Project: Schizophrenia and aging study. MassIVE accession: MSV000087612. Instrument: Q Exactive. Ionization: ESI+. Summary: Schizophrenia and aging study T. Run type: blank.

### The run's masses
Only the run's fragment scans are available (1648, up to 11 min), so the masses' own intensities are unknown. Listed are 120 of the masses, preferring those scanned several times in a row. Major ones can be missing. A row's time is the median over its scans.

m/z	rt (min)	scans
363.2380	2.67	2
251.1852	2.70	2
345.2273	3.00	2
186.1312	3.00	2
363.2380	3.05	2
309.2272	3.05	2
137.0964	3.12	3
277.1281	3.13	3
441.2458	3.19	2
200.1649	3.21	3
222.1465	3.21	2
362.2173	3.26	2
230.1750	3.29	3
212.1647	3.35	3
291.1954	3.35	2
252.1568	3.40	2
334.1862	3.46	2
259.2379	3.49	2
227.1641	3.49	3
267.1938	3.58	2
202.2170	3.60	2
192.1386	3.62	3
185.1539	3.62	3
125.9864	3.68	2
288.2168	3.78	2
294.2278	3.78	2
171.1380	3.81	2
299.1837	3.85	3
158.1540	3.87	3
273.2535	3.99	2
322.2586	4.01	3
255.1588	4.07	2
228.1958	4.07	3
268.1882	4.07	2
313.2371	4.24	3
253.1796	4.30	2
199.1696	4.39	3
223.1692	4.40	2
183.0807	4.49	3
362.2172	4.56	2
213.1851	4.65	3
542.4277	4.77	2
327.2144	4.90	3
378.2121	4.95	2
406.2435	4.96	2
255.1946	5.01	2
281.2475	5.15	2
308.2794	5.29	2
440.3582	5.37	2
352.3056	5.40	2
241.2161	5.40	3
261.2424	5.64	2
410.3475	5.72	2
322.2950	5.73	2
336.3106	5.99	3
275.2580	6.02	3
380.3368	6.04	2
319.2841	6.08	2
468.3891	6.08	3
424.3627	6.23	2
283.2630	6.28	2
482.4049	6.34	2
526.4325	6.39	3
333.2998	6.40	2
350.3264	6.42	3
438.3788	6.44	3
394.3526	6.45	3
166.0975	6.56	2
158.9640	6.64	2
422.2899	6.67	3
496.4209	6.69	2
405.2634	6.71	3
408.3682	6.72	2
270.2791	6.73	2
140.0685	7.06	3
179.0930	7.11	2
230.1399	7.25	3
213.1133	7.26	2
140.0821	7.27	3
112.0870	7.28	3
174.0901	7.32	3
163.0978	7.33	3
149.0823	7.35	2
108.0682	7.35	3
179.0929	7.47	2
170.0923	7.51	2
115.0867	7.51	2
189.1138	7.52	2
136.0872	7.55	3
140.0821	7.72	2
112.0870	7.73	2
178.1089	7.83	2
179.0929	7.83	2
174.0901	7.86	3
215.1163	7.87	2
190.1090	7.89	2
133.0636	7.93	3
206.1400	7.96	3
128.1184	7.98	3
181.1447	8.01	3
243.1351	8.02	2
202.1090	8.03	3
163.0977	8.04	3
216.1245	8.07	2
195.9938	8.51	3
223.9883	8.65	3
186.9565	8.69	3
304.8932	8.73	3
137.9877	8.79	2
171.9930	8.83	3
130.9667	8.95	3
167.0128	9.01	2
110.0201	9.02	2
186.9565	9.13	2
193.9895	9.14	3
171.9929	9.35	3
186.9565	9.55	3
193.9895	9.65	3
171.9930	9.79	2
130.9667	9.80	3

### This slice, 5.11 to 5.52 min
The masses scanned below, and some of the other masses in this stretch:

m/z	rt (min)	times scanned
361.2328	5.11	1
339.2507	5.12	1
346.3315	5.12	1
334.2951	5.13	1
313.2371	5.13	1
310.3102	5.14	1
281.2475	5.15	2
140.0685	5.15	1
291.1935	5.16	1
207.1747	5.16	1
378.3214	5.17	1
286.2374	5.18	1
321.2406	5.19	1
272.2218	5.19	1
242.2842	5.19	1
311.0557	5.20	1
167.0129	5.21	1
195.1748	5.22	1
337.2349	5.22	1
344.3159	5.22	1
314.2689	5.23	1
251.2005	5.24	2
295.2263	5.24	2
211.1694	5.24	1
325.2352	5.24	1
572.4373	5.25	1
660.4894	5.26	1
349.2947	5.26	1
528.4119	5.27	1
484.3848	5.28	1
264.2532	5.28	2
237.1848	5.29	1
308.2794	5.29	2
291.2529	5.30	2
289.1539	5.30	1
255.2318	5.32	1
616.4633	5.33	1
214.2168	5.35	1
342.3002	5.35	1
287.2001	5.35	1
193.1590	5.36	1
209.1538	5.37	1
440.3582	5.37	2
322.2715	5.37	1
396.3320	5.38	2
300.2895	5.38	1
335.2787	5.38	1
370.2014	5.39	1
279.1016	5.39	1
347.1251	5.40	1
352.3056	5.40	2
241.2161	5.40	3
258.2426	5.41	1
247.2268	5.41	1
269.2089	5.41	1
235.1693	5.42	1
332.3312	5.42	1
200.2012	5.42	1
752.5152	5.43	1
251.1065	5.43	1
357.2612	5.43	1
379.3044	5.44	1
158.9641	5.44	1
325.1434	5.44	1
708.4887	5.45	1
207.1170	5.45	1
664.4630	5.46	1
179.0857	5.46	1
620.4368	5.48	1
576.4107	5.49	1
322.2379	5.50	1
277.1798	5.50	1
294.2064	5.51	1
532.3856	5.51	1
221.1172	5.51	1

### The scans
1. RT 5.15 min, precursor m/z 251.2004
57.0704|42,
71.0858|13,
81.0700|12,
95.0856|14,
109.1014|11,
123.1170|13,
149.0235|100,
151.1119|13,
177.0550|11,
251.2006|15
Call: Tentative composition C16H27O2+.

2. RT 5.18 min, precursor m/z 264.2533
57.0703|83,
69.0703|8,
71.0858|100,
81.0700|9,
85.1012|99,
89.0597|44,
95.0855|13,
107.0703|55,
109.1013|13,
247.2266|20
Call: Likely formula C14H30O3 ([M+NH4]+, ion C14H34NO3+). Confidence 0.96.
Chance of each structure for C14H30O3 [M+NH4]+: 2-(2-decoxyethoxy)ethanol, CCCCCCCCCCOCCOCCO: 24% | 2-[2-(8-methylnonoxy)ethoxy]ethanol, CC(C)CCCCCCCOCCOCCO: 8% | 2-[2-(7-methylnonoxy)ethoxy]ethanol, CCC(C)CCCCCCOCCOCCO: 4% | none of these: 64%
Peaks: 57.0703 C4H9+ | 69.0703 C5H9+ | 71.0858 C5H11+ | 81.0700 C6H9+ | 85.1012 C6H13+ | 95.0855 C7H11+ | 107.0703 C4H11O3+ (loss of C10H23N) | 109.1013 C8H13+ | 247.2266 C14H31O3+ (loss of NH3)

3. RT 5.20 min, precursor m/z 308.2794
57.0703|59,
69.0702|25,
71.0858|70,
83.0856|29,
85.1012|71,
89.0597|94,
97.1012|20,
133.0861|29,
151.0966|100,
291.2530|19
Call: Likely formula C16H34O4 ([M+NH4]+, ion C16H38NO4+). Confidence 0.94.
Chance of each structure for C16H34O4 [M+NH4]+: 2-[2-(2-decoxyethoxy)ethoxy]ethanol, CCCCCCCCCCOCCOCCOCCO: 49% | 2-[2-[2-(8-methylnonoxy)ethoxy]ethoxy]ethanol, CC(C)CCCCCCCOCCOCCOCCO: 14% | 2-[2-[2-(3-methylnonoxy)ethoxy]ethoxy]ethanol, CCCCCCC(C)CCOCCOCCOCCO: 6% | 2-[2-[2-(7-methylnonoxy)ethoxy]ethoxy]ethanol, CCC(C)CCCCCCOCCOCCOCCO: 4% | none of these: 27%
Peaks: 57.0703 C4H9+ | 69.0702 C5H9+ | 71.0858 C5H11+ | 83.0856 C6H11+ | 85.1012 C6H13+ | 97.1012 C7H13+ | 151.0966 C6H15O4+ (loss of C10H23N) | 291.2530 C16H35O4+ (loss of NH3)

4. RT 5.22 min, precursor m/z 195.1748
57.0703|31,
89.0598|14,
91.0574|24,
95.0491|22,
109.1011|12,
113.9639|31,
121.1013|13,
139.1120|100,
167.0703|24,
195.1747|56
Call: Likely formula C13H22O ([M+H]+, ion C13H23O+). Confidence 0.91.
Peaks: 57.0703 C4H9+ (loss of C9H14O) | 95.0491 C6H7O+ (loss of C7H16) | 109.1011 C8H13+ (loss of C5H10O) | 121.1013 C9H13+ (loss of C4H10O) | 139.1120 C9H15O+ (loss of C4H8) | 195.1747 C13H23O+ precursor

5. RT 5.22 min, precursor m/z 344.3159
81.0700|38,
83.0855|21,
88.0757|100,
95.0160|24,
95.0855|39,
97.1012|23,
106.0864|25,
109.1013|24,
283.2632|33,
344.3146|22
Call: Composition C20H42NO3+; not identified further. Confidence 0.91.
Peaks: 81.0700 C6H9+ | 83.0855 C6H11+ | 88.0757 C4H10NO+ | 95.0855 C7H11+ | 97.1012 C7H13+ | 106.0864 C4H12NO2+ | 109.1013 C8H13+ | 283.2632 C18H35O2+ (loss of C2H7NO) | 344.3146 C20H42NO3+ precursor

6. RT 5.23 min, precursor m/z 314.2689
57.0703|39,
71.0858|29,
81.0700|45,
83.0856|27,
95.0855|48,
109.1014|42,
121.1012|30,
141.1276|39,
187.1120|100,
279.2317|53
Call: Likely formula C18H32O3 ([M+NH4]+, ion C18H36NO3+). Confidence 0.92.
Peaks: 57.0703 C4H9+ | 71.0858 C5H11+ | 81.0700 C6H9+ | 83.0856 C6H11+ | 95.0855 C7H11+ | 109.1014 C8H13+ | 121.1012 C9H13+ | 141.1276 C9H17O+ (loss of C9H19NO2) | 279.2317 C18H31O2+ (loss of H2O + NH3)

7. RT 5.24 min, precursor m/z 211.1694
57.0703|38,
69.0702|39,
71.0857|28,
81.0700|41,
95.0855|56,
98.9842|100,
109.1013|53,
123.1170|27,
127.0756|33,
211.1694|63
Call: Likely formula C13H22O2 ([M+H]+, ion C13H23O2+). Confidence 0.90.
Peaks: 57.0703 C4H9+ (loss of C9H14O2) | 69.0702 C5H9+ (loss of C8H14O2) | 71.0857 C5H11+ (loss of C8H12O2) | 81.0700 C6H9+ (loss of C7H14O2) | 95.0855 C7H11+ (loss of C6H12O2) | 109.1013 C8H13+ (loss of C5H10O2) | 123.1170 C9H15+ (loss of C4H8O2) | 127.0756 C7H11O2+ (loss of C6H12) | 211.1694 C13H23O2+ precursor

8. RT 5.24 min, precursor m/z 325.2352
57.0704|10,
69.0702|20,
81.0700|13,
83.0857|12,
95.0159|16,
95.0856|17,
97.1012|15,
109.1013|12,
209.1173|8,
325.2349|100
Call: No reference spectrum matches. No formula scored well. Fragments with one fitting formula: 109.1013 C8H13+, 97.1012 C7H13+, 95.0856 C7H11+, 83.0857 C6H11+, 81.0700 C6H9+, 69.0702 C5H9+, 57.0704 C4H9+.

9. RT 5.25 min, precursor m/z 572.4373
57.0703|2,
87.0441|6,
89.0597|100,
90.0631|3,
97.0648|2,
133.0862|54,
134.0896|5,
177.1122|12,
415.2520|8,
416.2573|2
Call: Likely formula C28H58O10 ([M+NH4]+, ion C28H62NO10+). Confidence 0.97.
Chance of each structure for C28H58O10 [M+NH4]+: CCCCCCCCCCOCCOCCOCCOCCOCCOCCOCCOCCOCCO: 13% | CCCCCCC(CCC)OCCOCCOCCOCCOCCOCCOCCOCCOCCO: 5% | CCCCCCCCC(C)OCCOCCOCCOCCOCCOCCOCCOCCOCCO (in silico): 4% | none of these: 78%
Peaks: 87.0441 C4H7O2+ | 89.0597 C4H9O2+ | 133.0862 C6H13O3+ | 177.1122 C8H17O4+

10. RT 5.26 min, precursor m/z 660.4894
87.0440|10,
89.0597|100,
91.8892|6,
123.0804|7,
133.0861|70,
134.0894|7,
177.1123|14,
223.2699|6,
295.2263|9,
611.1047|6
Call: Likely formula C32H66O12 ([M+NH4]+, ion C32H70NO12+). Confidence 0.92.
Chance of each structure for C32H66O12 [M+NH4]+: CCCCCCCCCCOCCOCCOCCOCCOCCOCCOCCOCCOCCOCCOCCO: 47% | none of these: 53%
Peaks: 87.0440 C4H7O2+ | 89.0597 C4H9O2+ | 123.0804 C8H11O+ | 133.0861 C6H13O3+ | 177.1123 C8H17O4+ | 295.2263 C18H31O3+

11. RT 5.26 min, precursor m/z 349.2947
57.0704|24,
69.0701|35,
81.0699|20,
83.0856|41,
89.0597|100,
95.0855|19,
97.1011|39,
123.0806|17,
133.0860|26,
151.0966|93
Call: Likely formula C19H40O5 ([M+H]+, ion C19H41O5+). Confidence 0.94.
Peaks: 57.0704 C4H9+ | 69.0701 C5H9+ | 81.0699 C6H9+ | 83.0856 C6H11+ | 95.0855 C7H11+ | 97.1011 C7H13+ | 123.0806 C8H11O+ | 151.0966 C6H15O4+ (loss of C13H26O)

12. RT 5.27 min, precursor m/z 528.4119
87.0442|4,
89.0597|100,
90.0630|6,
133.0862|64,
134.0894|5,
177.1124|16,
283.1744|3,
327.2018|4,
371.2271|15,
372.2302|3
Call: Likely formula C26H54O9 ([M+NH4]+, ion C26H58NO9+). Confidence 0.97. Likely class: Organooxygen compounds.
Chance of each structure for C26H54O9 [M+NH4]+: CCCCCCCCCCOCCOCCOCCOCCOCCOCCOCCOCCO: 12% | CCCCCCC(CCC)OCCOCCOCCOCCOCCOCCOCCOCCO: 7% | CCCCCCCCC(C)OCCOCCOCCOCCOCCOCCOCCOCCO (in silico): 4% | none of these: 77%
Peaks: 87.0442 C4H7O2+ | 89.0597 C4H9O2+ | 133.0862 C6H13O3+ | 177.1124 C8H17O4+ | 371.2271 C16H35O9+ (loss of C10H23N)

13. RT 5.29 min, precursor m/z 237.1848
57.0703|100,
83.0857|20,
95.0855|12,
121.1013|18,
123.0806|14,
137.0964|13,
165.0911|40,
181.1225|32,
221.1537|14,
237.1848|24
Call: Composition C15H25O2+; not identified further. Confidence 1.00.
Peaks: 57.0703 C4H9+ (loss of C11H16O2) | 83.0857 C6H11+ (loss of C9H14O2) | 95.0855 C7H11+ (loss of C8H14O2) | 121.1013 C9H13+ (loss of C6H12O2) | 123.0806 C8H11O+ (loss of C7H14O) | 137.0964 C9H13O+ (loss of C6H12O) | 165.0911 C10H13O2+ (loss of C5H12) | 181.1225 C11H17O2+ (loss of C4H8) | 221.1537 C14H21O2+ (loss of CH4) | 237.1848 C15H25O2+ precursor

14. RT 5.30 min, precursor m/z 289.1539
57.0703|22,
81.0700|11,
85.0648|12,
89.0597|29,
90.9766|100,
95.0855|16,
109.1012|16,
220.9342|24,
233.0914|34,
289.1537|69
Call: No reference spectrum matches. No formula scored well. Neutral losses: C4H8 to 233.0914. Fragments with one fitting formula: 109.1012 C8H13+, 95.0855 C7H11+, 89.0597 C4H9O2+, 85.0648 C5H9O+, 81.0700 C6H9+, 57.0703 C4H9+. Possible markers: 89.0597 (polyethylene glycol unit).

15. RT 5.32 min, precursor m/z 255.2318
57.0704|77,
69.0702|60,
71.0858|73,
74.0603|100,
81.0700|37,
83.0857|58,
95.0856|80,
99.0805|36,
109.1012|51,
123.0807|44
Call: Likely formula C16H30O2 ([M+H]+, ion C16H31O2+). Confidence 0.84.
Peaks: 57.0704 C4H9+ (loss of C12H22O2) | 69.0702 C5H9+ (loss of C11H22O2) | 71.0858 C5H11+ (loss of C11H20O2) | 81.0700 C6H9+ (loss of C10H22O2) | 83.0857 C6H11+ (loss of C10H20O2) | 95.0856 C7H11+ (loss of C9H20O2) | 99.0805 C6H11O+ (loss of C10H20O) | 109.1012 C8H13+ (loss of C8H18O2) | 123.0807 C8H11O+

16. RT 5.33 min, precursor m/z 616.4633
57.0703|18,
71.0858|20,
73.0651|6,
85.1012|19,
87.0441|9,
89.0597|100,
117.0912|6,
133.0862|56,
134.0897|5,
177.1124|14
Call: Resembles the [M+NH4]+ spectrum of Polidocanol (CCCCCCCCCCCCOCCOCCOCCOCCOCCOCCOCCOCCOCCO, m/z 600.4681); the precursor differs by +O. That gives C30H62O11 ([M+NH4]+). Probably an extra oxygen (hydroxylated or oxidized form); the site is not known. Treat the relationship as a lead only.
Peaks: 57.0703 C4H9+ | 71.0858 C5H11+ | 73.0651 C4H9O+ | 85.1012 C6H13+ | 87.0441 C4H7O2+ | 89.0597 C4H9O2+ | 117.0912 C6H13O2+ | 133.0862 C6H13O3+ | 177.1124 C8H17O4+

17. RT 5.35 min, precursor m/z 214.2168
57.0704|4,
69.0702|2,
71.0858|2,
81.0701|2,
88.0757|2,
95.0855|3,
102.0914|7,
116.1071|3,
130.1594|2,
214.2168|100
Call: Likely formula C13H27NO ([M+H]+, ion C13H28NO+). Confidence 0.81.
Chance of each structure for C13H27NO [M+H]+: Tridecanamide, CCCCCCCCCCCCC(N)=O: 21% | none of these: 79%
Peaks: 57.0704 C4H9+ (loss of C9H19NO) | 69.0702 C5H9+ (loss of C8H19NO) | 71.0858 C5H11+ (loss of C8H17NO) | 81.0701 C6H9+ | 88.0757 C4H10NO+ (loss of C9H18) | 95.0855 C7H11+ | 102.0914 C5H12NO+ (loss of C8H16) | 116.1071 C6H14NO+ (loss of C7H14) | 130.1594 C8H20N+ (loss of C5H8O) | 214.2168 C13H28NO+ precursor

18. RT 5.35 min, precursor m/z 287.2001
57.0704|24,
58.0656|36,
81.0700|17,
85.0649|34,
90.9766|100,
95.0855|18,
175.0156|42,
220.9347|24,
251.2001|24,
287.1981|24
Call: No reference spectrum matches. No formula scored well. Fragments with one fitting formula: 95.0855 C7H11+, 85.0649 C5H9O+, 81.0700 C6H9+, 58.0656 C3H8N+, 57.0704 C4H9+.

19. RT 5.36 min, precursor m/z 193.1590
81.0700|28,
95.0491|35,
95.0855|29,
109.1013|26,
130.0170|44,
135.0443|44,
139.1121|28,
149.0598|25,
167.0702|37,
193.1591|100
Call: Tentative composition C13H21O+. Confidence 0.86.
Chance of each structure for C13H20O [M+H]+: Damascone, CC=CC(=O)C1=C(C)CCCC1(C)C: 25% | pseudoionone, CC(=O)C=CC=C(C)CCC=C(C)C: 10% | 1-(2,6,6-trimethylcyclohex-3-en-1-yl)but-2-en-1-one, CC=CC(=O)C1C(C)C=CCC1(C)C: 9% | none of these: 56%
Peaks: 81.0700 C6H9+ (loss of C7H12O) | 95.0491 C6H7O+ (loss of C7H14) | 95.0855 C7H11+ (loss of C6H10O) | 109.1013 C8H13+ (loss of C5H8O) | 139.1121 C9H15O+ (loss of C4H6) | 193.1591 C13H21O+ precursor

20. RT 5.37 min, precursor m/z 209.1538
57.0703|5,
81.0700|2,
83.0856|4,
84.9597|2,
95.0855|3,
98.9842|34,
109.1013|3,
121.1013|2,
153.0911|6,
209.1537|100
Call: Tentative composition C13H21O2+.

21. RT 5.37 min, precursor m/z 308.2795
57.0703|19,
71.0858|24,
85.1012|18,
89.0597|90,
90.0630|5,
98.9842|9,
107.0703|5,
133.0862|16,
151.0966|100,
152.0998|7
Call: Likely formula C16H34O4 ([M+NH4]+, ion C16H38NO4+). Confidence 0.96.
Chance of each structure for C16H34O4 [M+NH4]+: 2-[2-(2-decoxyethoxy)ethoxy]ethanol, CCCCCCCCCCOCCOCCOCCO: 49% | 2-[2-[2-(8-methylnonoxy)ethoxy]ethoxy]ethanol, CC(C)CCCCCCCOCCOCCOCCO: 14% | 2-[2-[2-(3-methylnonoxy)ethoxy]ethoxy]ethanol, CCCCCCC(C)CCOCCOCCOCCO: 6% | 2-[2-[2-(7-methylnonoxy)ethoxy]ethoxy]ethanol, CCC(C)CCCCCCOCCOCCOCCO: 4% | none of these: 27%
Peaks: 57.0703 C4H9+ | 71.0858 C5H11+ | 85.1012 C6H13+ | 107.0703 C4H11O3+ | 151.0966 C6H15O4+ (loss of C10H23N)

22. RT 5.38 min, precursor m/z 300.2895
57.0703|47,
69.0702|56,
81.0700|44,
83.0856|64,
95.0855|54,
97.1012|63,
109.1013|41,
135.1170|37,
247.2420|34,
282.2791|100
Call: Composition C18H38NO2+; not identified further. Confidence 1.00.
Peaks: 57.0703 C4H9+ | 69.0702 C5H9+ | 81.0700 C6H9+ | 83.0856 C6H11+ | 95.0855 C7H11+ | 97.1012 C7H13+ | 109.1013 C8H13+ | 135.1170 C10H15+ | 247.2420 C18H31+ (loss of 2 H2O + NH3) | 282.2791 C18H36NO+ (loss of H2O)

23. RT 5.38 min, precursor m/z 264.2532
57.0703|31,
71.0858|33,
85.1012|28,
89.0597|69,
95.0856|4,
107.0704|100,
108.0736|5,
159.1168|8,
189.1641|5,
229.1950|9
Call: Likely formula C14H30O3 ([M+NH4]+, ion C14H34NO3+). Confidence 0.97.
Chance of each structure for C14H30O3 [M+NH4]+: 2-(2-decoxyethoxy)ethanol, CCCCCCCCCCOCCOCCO: 24% | 2-[2-(8-methylnonoxy)ethoxy]ethanol, CC(C)CCCCCCCOCCOCCO: 8% | 2-[2-(7-methylnonoxy)ethoxy]ethanol, CCC(C)CCCCCCOCCOCCO: 4% | none of these: 64%
Peaks: 57.0703 C4H9+ | 71.0858 C5H11+ | 85.1012 C6H13+ | 95.0856 C7H11+ | 107.0704 C4H11O3+ (loss of C10H23N)

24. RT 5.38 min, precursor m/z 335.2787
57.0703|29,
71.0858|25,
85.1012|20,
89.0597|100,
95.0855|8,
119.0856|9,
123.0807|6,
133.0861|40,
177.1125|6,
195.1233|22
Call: [M+H]+ of C18H38O5; a weak lead is 2-[2-[2-(2-decoxyethoxy)ethoxy]ethoxy]ethanol, CCCCCCCCCCOCCOCCOCCOCCO or something close to it. Confidence 0.67.
Peaks: 57.0703 C4H9+ | 71.0858 C5H11+ | 85.1012 C6H13+ | 95.0855 C7H11+ | 119.0856 C9H11+ | 123.0807 C8H11O+ | 195.1233 C8H19O5+ (loss of C10H20)

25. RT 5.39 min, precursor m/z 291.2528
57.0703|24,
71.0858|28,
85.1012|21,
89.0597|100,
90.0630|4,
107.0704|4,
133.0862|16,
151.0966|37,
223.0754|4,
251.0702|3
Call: Appears at about the same time as scan 3, and the two masses fit one molecule, C16H34O4, as [M+NH4]+ there and [M+H]+ here. [M+H]+ of C16H34O4; a weak lead is 2-[2-(2-decoxyethoxy)ethoxy]ethanol, CCCCCCCCCCOCCOCCOCCO or something close to it. Confidence 0.53.
Peaks: 57.0703 C4H9+ | 71.0858 C5H11+ | 85.1012 C6H13+ | 151.0966 C6H15O4+ (loss of C10H20)

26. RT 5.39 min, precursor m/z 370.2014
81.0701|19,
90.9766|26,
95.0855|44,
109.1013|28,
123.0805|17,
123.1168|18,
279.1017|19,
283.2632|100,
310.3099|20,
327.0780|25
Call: Tentative composition C22H28NO4+. This ion alone may not settle the call. Confidence 0.77.
Peaks: 81.0701 C6H9+ | 95.0855 C7H11+ | 109.1013 C8H13+ | 123.0805 C8H11O+ | 123.1168 C9H15+

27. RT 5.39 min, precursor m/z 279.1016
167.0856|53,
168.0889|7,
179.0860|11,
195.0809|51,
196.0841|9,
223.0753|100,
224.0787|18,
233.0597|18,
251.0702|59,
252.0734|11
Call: Likely formula C18H14O3 ([M+H]+, ion C18H15O3+). Confidence 0.96.
Chance of each structure for C18H14O3 [M+H]+: 2-ethoxy-3-phenylnaphthalene-1,4-dione, CCOC1=C(c2ccccc2)C(=O)c2ccccc2C1=O: 34% | 2-ethoxy-6-phenylnaphthalene-1,4-dione, CCOC1=CC(=O)c2cc(-c3ccccc3)ccc2C1=O: 12% | 2-(4-ethoxyphenyl)naphthalene-1,4-dione, CCOc1ccc(C2=CC(=O)c3ccccc3C2=O)cc1: 5% | 2-ethoxy-5-phenylnaphthalene-1,4-dione, CCOC1=CC(=O)c2c(cccc2-c2ccccc2)C1=O: 3% | none of these: 46%
Peaks: 167.0856 C13H11+ (loss of C5H4O3) | 179.0860 C14H11+ (loss of C4H4O3) | 195.0809 C14H11O+ (loss of C4H4O2) | 223.0753 C15H11O2+ (loss of C3H4O) | 233.0597 C16H9O2+ (loss of C2H6O) | 251.0702 C16H11O3+ (loss of C2H4)

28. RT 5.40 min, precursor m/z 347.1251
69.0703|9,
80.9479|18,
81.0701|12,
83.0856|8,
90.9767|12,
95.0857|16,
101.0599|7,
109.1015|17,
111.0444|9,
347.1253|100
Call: Likely formula C20H20O4 ([M+Na]+, ion C20H20NaO4+). This ion alone may not settle the call. Confidence 0.82.
Peaks: 69.0703 C5H9+ | 81.0701 C6H9+ | 83.0856 C6H11+ | 95.0857 C7H11+ | 101.0599 C5H9O2+ | 109.1015 C8H13+ | 111.0444 C6H7O2+ | 347.1253 C20H20NaO4+ precursor

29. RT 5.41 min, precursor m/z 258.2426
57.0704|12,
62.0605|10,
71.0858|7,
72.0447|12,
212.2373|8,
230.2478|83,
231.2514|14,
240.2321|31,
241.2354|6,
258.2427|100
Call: Likely formula C15H31NO2 ([M+H]+, ion C15H32NO2+). Confidence 0.92.
Chance of each structure for C15H31NO2 [M+H]+: CCCCCCCCCCCCN(C=O)CCO (in silico): 20% | none of these: 80%
Peaks: 57.0704 C4H9+ | 62.0605 C2H8NO+ (loss of C13H24O) | 71.0858 C5H11+ (loss of C10H21NO2) | 72.0447 C3H6NO+ (loss of C12H26O) | 212.2373 C14H30N+ (loss of CH2O2) | 230.2478 C14H32NO+ (loss of CO) | 240.2321 C15H30NO+ (loss of H2O) | 258.2427 C15H32NO2+ precursor

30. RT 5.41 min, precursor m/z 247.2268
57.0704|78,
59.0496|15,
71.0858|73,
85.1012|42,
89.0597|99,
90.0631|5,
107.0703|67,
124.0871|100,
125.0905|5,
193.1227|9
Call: Composition C14H31O3+; not identified further. Confidence 0.99.
Peaks: 57.0704 C4H9+ (loss of C10H22O3) | 59.0496 C3H7O+ (loss of C11H24O2) | 71.0858 C5H11+ (loss of C9H20O3) | 85.1012 C6H13+ (loss of C8H18O3) | 107.0703 C4H11O3+ (loss of C10H20)

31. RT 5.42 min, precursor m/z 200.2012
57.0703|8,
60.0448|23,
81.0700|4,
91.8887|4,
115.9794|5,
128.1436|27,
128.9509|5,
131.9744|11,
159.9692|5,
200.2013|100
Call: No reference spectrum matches. No formula scored well. Fragments with one fitting formula: 128.1436 C8H18N+, 60.0448 C2H6NO+, 57.0703 C4H9+.

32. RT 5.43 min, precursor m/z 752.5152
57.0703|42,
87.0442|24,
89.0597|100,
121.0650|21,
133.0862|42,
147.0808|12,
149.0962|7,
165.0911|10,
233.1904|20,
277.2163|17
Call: Likely CC(C)(C)CC(C)(C)c1ccc(OCCOCCOCCOCCOCCOCCOCCOCCOCCOCCOCCOCCO)cc1 (C38H70O13, [M+NH4]+). Confidence 0.75. Likely class: Benzene and substituted derivatives.
Chance of each structure for C38H70O13 [M+NH4]+: CC(C)(C)CC(C)(C)c1ccc(OCCOCCOCCOCCOCCOCCOCCOCCOCCOCCOCCOCCO)cc1: 75% | CCCCCCCCc1ccc(OCCOCCOCCOCCOCCOCCOCCOCCOCCOCCOCCOCCO)cc1: 4% | none of these: 21%
Peaks: 57.0703 C4H9+ (piece *C(C)(C)C) | 87.0442 C4H7O2+ | 89.0597 C4H9O2+ (piece *CCOCCO) | 121.0650 C8H9O+ | 133.0862 C6H13O3+ (piece *CCOCCOCCO) | 147.0808 C10H11O+ | 149.0962 C10H13O+ | 165.0911 C10H13O2+ | 233.1904 C16H25O+ (piece *CCOc1ccc(C(C)(C)CC(C)(C)C)cc1) | 277.2163 C18H29O2+ (piece *CCOCCOc1ccc(C(C)(C)CC(C)(C)C)cc1)

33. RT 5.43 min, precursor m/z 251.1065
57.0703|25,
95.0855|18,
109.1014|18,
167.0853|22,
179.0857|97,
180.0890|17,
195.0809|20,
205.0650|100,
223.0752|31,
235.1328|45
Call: Likely formula C17H14O2 ([M+H]+, ion C17H15O2+). Confidence 0.99.
Peaks: 167.0853 C13H11+ (loss of C4H4O2) | 179.0857 C14H11+ (loss of C3H4O2) | 195.0809 C14H11O+ (loss of C3H4O) | 205.0650 C15H9O+ (loss of C2H6O) | 223.0752 C15H11O2+ (loss of C2H4)

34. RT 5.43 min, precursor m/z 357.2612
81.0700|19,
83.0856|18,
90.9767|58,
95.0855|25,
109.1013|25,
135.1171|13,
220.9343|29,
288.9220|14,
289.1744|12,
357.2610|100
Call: Appears at about the same time as scan 24, and the two masses fit one molecule, C18H38O5, as [M+H]+ there and [M+Na]+ here. The ion is then C18H38NaO5+.
Peaks: 81.0700 C6H9+ | 83.0856 C6H11+ | 95.0855 C7H11+ | 109.1013 C8H13+ | 135.1171 C10H15+ | 357.2610 C18H38NaO5+ precursor

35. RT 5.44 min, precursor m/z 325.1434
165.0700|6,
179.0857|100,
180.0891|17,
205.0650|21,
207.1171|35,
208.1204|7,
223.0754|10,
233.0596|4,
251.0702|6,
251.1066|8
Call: Appears at about the same time as scan 28, and the two masses fit one molecule, C20H20O4, as [M+Na]+ there and [M+H]+ here. That would make the ion C20H21O4+.
Peaks: 165.0700 C13H9+ (loss of C7H12O4) | 179.0857 C14H11+ (loss of C6H10O4) | 205.0650 C15H9O+ (loss of C5H12O3) | 207.1171 C16H15+ (loss of C4H6O4) | 223.0754 C15H11O2+ (loss of C5H10O2) | 251.0702 C16H11O3+ (loss of C4H10O) | 251.1066 C17H15O2+ (loss of C3H6O2)

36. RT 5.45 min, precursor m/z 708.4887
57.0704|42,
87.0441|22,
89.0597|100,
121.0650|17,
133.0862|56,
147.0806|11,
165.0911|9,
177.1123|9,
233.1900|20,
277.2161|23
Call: Likely Octoxynol-11, CC(C)(C)CC(C)(C)c1ccc(OCCOCCOCCOCCOCCOCCOCCOCCOCCOCCOCCO)cc1 (C36H66O12, [M+NH4]+). Confidence 0.76.
Chance of each structure for C36H66O12 [M+NH4]+: Octoxynol-11, CC(C)(C)CC(C)(C)c1ccc(OCCOCCOCCOCCOCCOCCOCCOCCOCCOCCOCCO)cc1: 76% | CCCCCCCCc1ccc(OCCOCCOCCOCCOCCOCCOCCOCCOCCOCCOCCO)cc1: 3% | none of these: 21%
Peaks: 57.0704 C4H9+ (piece *C(C)(C)C) | 87.0441 C4H7O2+ | 89.0597 C4H9O2+ (piece *CCOCCO) | 121.0650 C8H9O+ | 133.0862 C6H13O3+ (piece *CCOCCOCCO) | 147.0806 C10H11O+ | 165.0911 C10H13O2+ | 177.1123 C8H17O4+ (piece *CCOCCOCCOCCO) | 233.1900 C16H25O+ (piece *CCOc1ccc(C(C)(C)CC(C)(C)C)cc1) | 277.2161 C18H29O2+ (piece *CCOCCOc1ccc(C(C)(C)CC(C)(C)C)cc1)

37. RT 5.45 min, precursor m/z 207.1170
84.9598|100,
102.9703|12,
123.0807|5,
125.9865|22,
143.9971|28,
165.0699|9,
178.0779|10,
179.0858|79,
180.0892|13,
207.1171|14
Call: Likely calcium adduct ion: CaC10H19N2+. Confidence 0.59.

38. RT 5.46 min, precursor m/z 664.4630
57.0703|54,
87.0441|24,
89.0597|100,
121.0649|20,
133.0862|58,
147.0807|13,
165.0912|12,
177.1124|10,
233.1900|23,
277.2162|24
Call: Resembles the [M+NH4]+ spectrum of Nonoxynol-9 (CCCCCCCCCc1ccc(OCCOCCOCCOCCOCCOCCOCCOCCOCCO)cc1, m/z 634.4525); the precursor differs by +CH2O. Formula C34H62O11, [M+NH4]+. The scaffold is a hypothesis.
Peaks: 57.0703 C4H9+ | 87.0441 C4H7O2+ | 89.0597 C4H9O2+ | 121.0649 C8H9O+ | 133.0862 C6H13O3+ | 147.0807 C10H11O+ | 165.0912 C10H13O2+ | 177.1124 C8H17O4+ | 277.2162 C18H29O2+

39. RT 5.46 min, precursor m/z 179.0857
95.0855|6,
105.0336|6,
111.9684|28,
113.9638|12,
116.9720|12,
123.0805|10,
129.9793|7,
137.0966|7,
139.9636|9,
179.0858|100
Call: Tentative composition C14H11+. Possibly formed in the source.

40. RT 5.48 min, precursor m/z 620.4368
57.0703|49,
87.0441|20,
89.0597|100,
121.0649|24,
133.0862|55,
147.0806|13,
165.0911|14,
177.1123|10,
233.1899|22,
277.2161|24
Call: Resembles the [M+NH4]+ spectrum of Nonoxynol-9 (CCCCCCCCCc1ccc(OCCOCCOCCOCCOCCOCCOCCOCCOCCO)cc1, m/z 634.4525); the precursor differs by -CH2. So [M+NH4]+ of C32H58O10. Suggests one CH2 fewer (demethylated form or lower homolog). The scaffold is a hypothesis.
Peaks: 57.0703 C4H9+ | 87.0441 C4H7O2+ | 89.0597 C4H9O2+ | 121.0649 C8H9O+ | 133.0862 C6H13O3+ | 147.0806 C10H11O+ | 165.0911 C10H13O2+ | 177.1123 C8H17O4+ | 233.1899 C16H25O+ | 277.2161 C18H29O2+

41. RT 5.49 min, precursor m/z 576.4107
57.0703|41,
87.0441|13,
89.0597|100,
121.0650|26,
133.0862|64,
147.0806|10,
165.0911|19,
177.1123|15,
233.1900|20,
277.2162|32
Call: [M+NH4]+ of C30H54O9; best candidate, uncertain: Anapoe-X-114, CC(C)(C)CC(C)(C)c1ccc(OCCOCCOCCOCCOCCOCCOCCOCCO)cc1. Confidence 0.54.
Chance of each structure for C30H54O9 [M+NH4]+: Anapoe-X-114, CC(C)(C)CC(C)(C)c1ccc(OCCOCCOCCOCCOCCOCCOCCOCCO)cc1: 54% | CCCCCCCCc1ccc(OCCOCCOCCOCCOCCOCCOCCOCCO)cc1: 11% | none of these: 35%
Peaks: 57.0703 C4H9+ | 87.0441 C4H7O2+ | 89.0597 C4H9O2+ | 121.0650 C8H9O+ | 133.0862 C6H13O3+ | 147.0806 C10H11O+ | 165.0911 C10H13O2+ | 177.1123 C8H17O4+ | 233.1900 C16H25O+ | 277.2162 C18H29O2+

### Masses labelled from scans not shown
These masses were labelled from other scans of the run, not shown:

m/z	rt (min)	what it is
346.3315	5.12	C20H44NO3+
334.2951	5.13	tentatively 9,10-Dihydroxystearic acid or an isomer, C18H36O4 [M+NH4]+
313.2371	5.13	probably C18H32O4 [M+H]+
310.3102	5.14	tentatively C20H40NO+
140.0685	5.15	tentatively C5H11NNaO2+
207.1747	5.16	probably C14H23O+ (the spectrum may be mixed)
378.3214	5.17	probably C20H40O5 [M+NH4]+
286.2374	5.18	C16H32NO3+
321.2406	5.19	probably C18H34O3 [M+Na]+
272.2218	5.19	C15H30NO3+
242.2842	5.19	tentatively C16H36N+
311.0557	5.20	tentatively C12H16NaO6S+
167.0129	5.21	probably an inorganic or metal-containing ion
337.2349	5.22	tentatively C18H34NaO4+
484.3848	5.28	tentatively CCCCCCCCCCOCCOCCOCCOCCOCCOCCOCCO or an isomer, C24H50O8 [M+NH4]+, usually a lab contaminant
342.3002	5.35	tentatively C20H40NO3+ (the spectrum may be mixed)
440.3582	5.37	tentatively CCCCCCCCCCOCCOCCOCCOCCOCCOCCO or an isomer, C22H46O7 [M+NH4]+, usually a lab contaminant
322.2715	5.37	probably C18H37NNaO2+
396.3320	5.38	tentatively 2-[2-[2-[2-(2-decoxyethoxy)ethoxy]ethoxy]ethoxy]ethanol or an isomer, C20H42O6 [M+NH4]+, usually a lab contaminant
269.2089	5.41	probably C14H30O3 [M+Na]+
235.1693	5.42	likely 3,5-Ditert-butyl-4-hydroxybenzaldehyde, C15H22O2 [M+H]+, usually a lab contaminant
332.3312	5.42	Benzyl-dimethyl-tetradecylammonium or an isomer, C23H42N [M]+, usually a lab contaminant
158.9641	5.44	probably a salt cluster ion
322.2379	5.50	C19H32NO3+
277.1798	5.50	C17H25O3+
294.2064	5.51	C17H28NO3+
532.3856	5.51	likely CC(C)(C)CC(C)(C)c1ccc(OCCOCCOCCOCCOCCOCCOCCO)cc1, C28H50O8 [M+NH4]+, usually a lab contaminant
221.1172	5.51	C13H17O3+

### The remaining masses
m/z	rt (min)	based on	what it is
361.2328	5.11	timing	probably [M+2Na-H]+ of the molecule that gives 334.2951 (tentatively 9,10-Dihydroxystearic acid or an isomer)
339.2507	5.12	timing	probably [M+Na]+ of the molecule that gives 334.2951 (tentatively 9,10-Dihydroxystearic acid or an isomer)
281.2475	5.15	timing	probably [M+H-2H2O]+ of the molecule that gives 334.2951 (tentatively 9,10-Dihydroxystearic acid or an isomer)
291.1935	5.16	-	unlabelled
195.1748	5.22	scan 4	probably C13H22O [M+H]+
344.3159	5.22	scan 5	C20H42NO3+
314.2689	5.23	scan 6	probably C18H32O3 [M+NH4]+
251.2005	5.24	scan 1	tentatively C16H27O2+
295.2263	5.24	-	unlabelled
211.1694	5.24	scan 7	probably C13H22O2 [M+H]+
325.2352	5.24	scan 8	unlabelled
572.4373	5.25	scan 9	probably C28H58O10 [M+NH4]+, in a PEG-type series, so probably a contaminant
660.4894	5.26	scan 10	probably C32H66O12 [M+NH4]+, in a PEG-type series, so probably a contaminant
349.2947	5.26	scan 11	probably C19H40O5 [M+H]+
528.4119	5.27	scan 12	probably C26H54O9 [M+NH4]+, in a PEG-type series, so probably a contaminant
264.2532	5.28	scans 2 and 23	probably C14H30O3 [M+NH4]+, in a PEG-type series, so probably a contaminant
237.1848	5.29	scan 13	C15H25O2+
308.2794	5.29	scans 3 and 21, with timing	probably [M+NH4]+ of the molecule that gives 291.2529 (tentatively 2-[2-(2-decoxyethoxy)ethoxy]ethanol or an isomer), usually a lab contaminant
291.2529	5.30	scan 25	tentatively 2-[2-(2-decoxyethoxy)ethoxy]ethanol or an isomer, C16H34O4 [M+H]+, usually a lab contaminant
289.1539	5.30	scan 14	unlabelled
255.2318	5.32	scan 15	probably C16H30O2 [M+H]+
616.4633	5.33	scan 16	probably C30H62O11 [M+NH4]+, in a PEG-type series, so probably a contaminant
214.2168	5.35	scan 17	probably C13H27NO [M+H]+
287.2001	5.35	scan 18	unlabelled
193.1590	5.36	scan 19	tentatively C13H21O+
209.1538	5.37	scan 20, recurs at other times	tentatively C13H21O2+ (perhaps background, or a peak's tail)
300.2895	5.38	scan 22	C18H38NO2+
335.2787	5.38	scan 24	tentatively 2-[2-[2-(2-decoxyethoxy)ethoxy]ethoxy]ethanol or an isomer, C18H38O5 [M+H]+, usually a lab contaminant
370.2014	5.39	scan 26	tentatively C22H28NO4+
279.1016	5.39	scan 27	probably C18H14O3 [M+H]+
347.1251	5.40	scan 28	probably C20H20O4 [M+Na]+
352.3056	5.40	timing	probably [M+NH4]+ of the molecule that gives 335.2787 (C18H38O5), usually a lab contaminant
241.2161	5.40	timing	probably [M+H-NH3]+ of the molecule that gives 258.2426 (C15H31NO2)
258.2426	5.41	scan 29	probably C15H31NO2 [M+H]+
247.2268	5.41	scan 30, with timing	probably [M+H]+ of the molecule that gives 269.2089 (C14H30O3)
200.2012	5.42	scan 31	unlabelled
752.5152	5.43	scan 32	likely CC(C)(C)CC(C)(C)c1ccc(OCCOCCOCCOCCOCCOCCOCCOCCOCCOCCOCCOCCO)cc1, C38H70O13 [M+NH4]+, usually a lab contaminant
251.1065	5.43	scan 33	probably C17H14O2 [M+H]+
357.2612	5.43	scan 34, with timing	probably [M+Na]+ of the molecule that gives 335.2787 (C18H38O5), usually a lab contaminant
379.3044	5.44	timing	probably [M+H]+ of the molecule that gives 396.3320 (C20H42O6), usually a lab contaminant
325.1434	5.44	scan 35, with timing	probably [M+H]+ of the molecule that gives 347.1251 (C20H20O4)
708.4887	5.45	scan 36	likely Octoxynol-11, C36H66O12 [M+NH4]+, usually a lab contaminant
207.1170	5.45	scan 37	probably a calcium adduct ion
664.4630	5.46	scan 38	probably C34H62O11 [M+NH4]+, in a PEG-type series, so probably a contaminant
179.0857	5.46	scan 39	tentatively C14H11+
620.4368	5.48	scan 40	probably C32H58O10 [M+NH4]+, in a PEG-type series, so probably a contaminant
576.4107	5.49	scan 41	tentatively Anapoe-X-114, C30H54O9 [M+NH4]+, usually a lab contaminant

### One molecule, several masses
- At 5.13 min, 4 masses probably come from one molecule, tentatively 9,10-Dihydroxystearic acid or an isomer (C18H36O4): 334.2951 [M+NH4]+, 339.2507 [M+Na]+, 281.2475 [M+H-2H2O]+ and 361.2328 [M+2Na-H]+.
- At 5.30 min, 2 masses probably come from one molecule, tentatively 2-[2-(2-decoxyethoxy)ethoxy]ethanol or an isomer (C16H34O4), usually a lab contaminant: 291.2529 [M+H]+ and 308.2794 [M+NH4]+.
- At 5.38 min, 2 masses probably come from one molecule, tentatively 2-[2-[2-[2-(2-decoxyethoxy)ethoxy]ethoxy]ethoxy]ethanol or an isomer (C20H42O6), usually a lab contaminant: 396.3320 [M+NH4]+ and 379.3044 [M+H]+.
- At 5.38 min, 3 masses probably come from one molecule, tentatively 2-[2-[2-(2-decoxyethoxy)ethoxy]ethoxy]ethanol or an isomer (C18H38O5), usually a lab contaminant: 335.2787 [M+H]+, 357.2612 [M+Na]+ and 352.3056 [M+NH4]+.
- At 5.40 min, 2 masses probably come from one molecule, C20H20O4: 347.1251 [M+Na]+ and 325.1434 [M+H]+.
- At 5.41 min, 2 masses probably come from one molecule, C15H31NO2: 258.2426 [M+H]+ and 241.2161 [M+H-NH3]+.
- At 5.41 min, 2 masses probably come from one molecule, C14H30O3: 269.2089 [M+Na]+ and 247.2268 [M+H]+.